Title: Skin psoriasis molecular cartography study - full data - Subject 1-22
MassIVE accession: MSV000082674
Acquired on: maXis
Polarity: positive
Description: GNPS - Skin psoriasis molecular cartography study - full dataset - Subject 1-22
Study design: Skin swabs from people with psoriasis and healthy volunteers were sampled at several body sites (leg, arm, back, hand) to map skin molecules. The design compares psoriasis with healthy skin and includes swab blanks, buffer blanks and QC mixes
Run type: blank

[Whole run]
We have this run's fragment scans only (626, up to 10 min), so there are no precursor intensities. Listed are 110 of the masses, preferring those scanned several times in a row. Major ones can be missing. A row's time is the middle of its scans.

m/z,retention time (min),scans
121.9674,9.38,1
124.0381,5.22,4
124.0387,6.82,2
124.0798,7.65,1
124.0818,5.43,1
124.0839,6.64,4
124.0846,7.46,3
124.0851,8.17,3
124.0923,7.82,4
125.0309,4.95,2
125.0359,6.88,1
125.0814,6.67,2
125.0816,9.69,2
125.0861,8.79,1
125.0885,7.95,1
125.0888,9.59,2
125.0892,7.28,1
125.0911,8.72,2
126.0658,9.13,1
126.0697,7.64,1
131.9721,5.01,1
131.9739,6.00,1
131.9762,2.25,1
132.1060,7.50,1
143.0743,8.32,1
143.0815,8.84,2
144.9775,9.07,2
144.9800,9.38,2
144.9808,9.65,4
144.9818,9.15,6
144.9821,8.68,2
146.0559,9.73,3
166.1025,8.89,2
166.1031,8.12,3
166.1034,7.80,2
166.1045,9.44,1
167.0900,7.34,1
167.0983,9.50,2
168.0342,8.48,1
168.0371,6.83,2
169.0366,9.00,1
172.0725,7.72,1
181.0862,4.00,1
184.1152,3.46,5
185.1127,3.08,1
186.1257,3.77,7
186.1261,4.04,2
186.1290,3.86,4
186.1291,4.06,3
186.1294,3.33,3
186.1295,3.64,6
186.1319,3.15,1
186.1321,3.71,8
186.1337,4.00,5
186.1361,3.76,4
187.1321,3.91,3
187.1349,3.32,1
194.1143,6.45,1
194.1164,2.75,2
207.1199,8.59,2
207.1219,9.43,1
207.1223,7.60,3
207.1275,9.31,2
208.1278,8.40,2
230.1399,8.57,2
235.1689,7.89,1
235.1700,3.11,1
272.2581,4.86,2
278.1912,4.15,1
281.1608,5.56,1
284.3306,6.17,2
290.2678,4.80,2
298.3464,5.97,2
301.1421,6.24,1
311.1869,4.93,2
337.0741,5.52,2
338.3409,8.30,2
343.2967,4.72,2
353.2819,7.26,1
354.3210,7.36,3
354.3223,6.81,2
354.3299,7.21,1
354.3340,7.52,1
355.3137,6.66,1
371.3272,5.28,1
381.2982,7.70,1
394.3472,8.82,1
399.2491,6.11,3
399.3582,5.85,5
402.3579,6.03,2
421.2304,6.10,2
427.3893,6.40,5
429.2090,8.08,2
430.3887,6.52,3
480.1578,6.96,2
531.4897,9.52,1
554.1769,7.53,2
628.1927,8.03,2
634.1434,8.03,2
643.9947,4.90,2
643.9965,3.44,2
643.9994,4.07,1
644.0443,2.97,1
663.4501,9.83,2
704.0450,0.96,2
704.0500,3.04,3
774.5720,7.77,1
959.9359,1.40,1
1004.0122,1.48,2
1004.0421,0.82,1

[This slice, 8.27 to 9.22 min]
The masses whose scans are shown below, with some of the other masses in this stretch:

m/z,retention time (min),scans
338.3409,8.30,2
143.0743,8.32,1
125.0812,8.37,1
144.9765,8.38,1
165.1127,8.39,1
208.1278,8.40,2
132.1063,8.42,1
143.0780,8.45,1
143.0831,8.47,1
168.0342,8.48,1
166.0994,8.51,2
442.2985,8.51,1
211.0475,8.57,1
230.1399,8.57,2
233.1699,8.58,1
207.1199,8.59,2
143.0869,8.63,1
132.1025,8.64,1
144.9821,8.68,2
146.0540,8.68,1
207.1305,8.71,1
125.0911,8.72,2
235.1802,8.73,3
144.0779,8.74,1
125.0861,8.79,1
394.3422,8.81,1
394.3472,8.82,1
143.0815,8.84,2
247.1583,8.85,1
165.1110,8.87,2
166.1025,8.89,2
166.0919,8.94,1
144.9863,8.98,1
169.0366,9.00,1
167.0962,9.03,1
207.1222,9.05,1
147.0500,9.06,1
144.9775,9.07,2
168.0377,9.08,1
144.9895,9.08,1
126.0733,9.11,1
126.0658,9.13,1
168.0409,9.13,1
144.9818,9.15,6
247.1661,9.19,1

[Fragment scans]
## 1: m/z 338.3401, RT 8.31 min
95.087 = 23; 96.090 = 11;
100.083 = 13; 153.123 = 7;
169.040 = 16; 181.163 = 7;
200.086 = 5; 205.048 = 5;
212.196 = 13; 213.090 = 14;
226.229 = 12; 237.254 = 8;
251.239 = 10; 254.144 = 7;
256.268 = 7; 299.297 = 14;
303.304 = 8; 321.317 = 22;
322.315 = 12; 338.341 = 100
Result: Ion formula C22H44NO+; adduct and structure open. This scan alone may not settle the call.

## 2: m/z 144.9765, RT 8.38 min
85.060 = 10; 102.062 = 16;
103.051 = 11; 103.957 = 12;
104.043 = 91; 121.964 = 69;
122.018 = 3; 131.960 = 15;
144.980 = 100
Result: Likely inorganic or metal-containing ion.

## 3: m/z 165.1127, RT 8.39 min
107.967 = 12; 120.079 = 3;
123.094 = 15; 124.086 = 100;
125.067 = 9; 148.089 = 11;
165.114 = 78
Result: Tentative composition C8H13N4+. This scan alone may not settle the call.

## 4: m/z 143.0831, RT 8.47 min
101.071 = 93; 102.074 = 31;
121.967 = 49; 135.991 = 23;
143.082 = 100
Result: Ion C6H11N2O2+, likely [M+H]+ of C6H10N2O2; structure open.

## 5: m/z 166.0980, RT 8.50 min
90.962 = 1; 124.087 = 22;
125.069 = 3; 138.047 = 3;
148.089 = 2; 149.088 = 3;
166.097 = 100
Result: Tentative composition C8H12N3O+. This scan alone may not settle the call.

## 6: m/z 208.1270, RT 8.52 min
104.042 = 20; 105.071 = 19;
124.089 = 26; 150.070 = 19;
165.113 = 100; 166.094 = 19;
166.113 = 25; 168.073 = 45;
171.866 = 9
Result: Ion formula C10H15N4O+; adduct and structure open. The selected precursor is its M+1 isotope peak.

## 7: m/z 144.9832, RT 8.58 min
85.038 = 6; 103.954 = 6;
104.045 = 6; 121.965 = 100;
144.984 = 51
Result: Tentative composition C5H2N2NaS+. This scan alone may not settle the call. Some main peaks are unassigned, so the spectrum may be mixed.

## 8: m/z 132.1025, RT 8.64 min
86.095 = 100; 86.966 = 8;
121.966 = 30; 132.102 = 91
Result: Ion C6H14NO2+, likely [M+H]+ of C6H13NO2; structure open.
Candidates for C6H13NO2 [M+H]+, with the chance of each:
- Leucine, CC(C)CC(N)C(=O)O, p=0.27
- Isoleucine, CCC(C)C(N)C(=O)O, p=0.04
- none of these, p=0.69

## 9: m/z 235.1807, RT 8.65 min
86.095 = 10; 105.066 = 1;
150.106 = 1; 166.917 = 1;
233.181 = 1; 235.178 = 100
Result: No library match. Ranked ion formulas (unconfirmed): C14H23N2O+, score 0.29. Low-mass fragments fit 86.095 C5H12N+. Possible markers: 86.095 (leucine or isoleucine immonium).

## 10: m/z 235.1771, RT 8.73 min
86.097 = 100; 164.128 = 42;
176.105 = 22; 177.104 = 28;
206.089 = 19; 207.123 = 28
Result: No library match. Formula: undetermined. Precursor loses C3H9N to 176.105. Low-mass fragments fit 164.128 C7H18NO3+, 86.097 C5H12N+. Possible markers: 86.097 (leucine or isoleucine immonium).

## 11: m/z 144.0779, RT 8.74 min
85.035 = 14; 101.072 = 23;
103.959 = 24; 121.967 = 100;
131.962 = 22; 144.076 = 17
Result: Likely inorganic or metal-containing ion.

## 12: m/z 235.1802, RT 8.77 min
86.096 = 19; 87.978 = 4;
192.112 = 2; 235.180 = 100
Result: Ion C14H23N2O+, likely [M+H]+ of C14H22N2O; structure open.

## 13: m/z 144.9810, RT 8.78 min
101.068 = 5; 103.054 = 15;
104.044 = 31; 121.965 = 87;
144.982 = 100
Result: Tentative composition C2H7ClO3P+. This scan alone may not settle the call. Some main peaks are unassigned, so the spectrum may be mixed.

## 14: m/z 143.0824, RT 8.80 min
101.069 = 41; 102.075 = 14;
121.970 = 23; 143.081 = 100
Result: Tentative composition C6H11N2O2+. This scan alone may not settle the call.

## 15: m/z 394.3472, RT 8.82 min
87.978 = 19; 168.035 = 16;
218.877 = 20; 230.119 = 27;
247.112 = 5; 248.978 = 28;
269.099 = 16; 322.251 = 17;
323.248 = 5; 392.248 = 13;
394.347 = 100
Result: Tentative composition C28H44N+. This scan alone may not settle the call. Some main peaks are unassigned, so the spectrum may be mixed.

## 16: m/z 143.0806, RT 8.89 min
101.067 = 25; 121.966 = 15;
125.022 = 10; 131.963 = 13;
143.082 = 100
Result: Ion formula C6H11N2O2+; adduct and structure open. This scan alone may not settle the call.

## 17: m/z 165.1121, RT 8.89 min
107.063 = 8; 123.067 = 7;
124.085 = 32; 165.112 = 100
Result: Tentative composition C8H13N4+. This scan alone may not settle the call.

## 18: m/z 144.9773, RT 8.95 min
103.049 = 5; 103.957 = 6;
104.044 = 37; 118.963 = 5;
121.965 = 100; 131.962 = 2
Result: Likely inorganic or metal-containing ion.

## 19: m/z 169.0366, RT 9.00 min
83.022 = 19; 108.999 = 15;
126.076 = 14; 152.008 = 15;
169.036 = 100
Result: Tentative composition C5H5N4O3+. This scan alone may not settle the call.

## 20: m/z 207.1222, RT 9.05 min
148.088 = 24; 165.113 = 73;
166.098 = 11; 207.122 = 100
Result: Ion C10H15N4O+, likely [M+H]+ of C10H14N4O; structure open.

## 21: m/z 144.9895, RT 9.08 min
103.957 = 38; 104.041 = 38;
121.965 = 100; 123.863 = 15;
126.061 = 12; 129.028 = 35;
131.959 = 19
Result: Likely inorganic or metal-containing ion.

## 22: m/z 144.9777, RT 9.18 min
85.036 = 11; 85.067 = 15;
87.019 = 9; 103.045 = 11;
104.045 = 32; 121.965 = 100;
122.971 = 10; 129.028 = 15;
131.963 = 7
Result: Likely inorganic or metal-containing ion.

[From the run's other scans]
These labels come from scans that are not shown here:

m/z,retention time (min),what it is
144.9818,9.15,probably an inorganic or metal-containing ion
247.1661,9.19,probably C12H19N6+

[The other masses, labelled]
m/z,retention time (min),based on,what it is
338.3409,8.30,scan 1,probably C22H44NO+
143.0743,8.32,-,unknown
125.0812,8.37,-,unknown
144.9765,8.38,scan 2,probably an inorganic or metal-containing ion
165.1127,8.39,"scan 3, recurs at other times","tentatively C8H13N4+ (perhaps background, or a peak's tail)"
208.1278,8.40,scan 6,perhaps an isotope peak of C10H15N4O+
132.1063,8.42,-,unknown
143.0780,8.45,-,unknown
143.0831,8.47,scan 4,probably C6H10N2O2 [M+H]+
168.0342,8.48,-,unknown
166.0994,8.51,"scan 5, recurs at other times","tentatively C8H12N3O+ (perhaps background, or a peak's tail)"
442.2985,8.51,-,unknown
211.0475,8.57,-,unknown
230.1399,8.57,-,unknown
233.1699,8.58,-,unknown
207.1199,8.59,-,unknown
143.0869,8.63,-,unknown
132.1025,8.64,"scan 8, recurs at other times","probably C6H13NO2 [M+H]+ (perhaps background, or a peak's tail)"
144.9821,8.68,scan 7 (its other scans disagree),tentatively C5H2N2NaS+ (the spectrum may be mixed)
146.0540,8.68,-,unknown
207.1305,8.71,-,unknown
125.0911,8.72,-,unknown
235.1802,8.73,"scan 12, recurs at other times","probably C14H22N2O [M+H]+ (perhaps background, or a peak's tail)"
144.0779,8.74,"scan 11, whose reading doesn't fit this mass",unknown
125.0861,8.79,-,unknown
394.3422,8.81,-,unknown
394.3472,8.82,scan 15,tentatively C28H44N+ (the spectrum may be mixed)
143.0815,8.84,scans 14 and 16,tentatively C6H11N2O2+
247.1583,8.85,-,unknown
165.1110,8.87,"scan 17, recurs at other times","tentatively C8H13N4+ (perhaps background, or a peak's tail)"
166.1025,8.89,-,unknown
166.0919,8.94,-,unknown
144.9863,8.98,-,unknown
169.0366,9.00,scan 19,tentatively C5H5N4O3+
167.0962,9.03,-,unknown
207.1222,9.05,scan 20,probably C10H14N4O [M+H]+
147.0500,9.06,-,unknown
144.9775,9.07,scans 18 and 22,probably an inorganic or metal-containing ion
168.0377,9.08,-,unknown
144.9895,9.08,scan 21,probably an inorganic or metal-containing ion
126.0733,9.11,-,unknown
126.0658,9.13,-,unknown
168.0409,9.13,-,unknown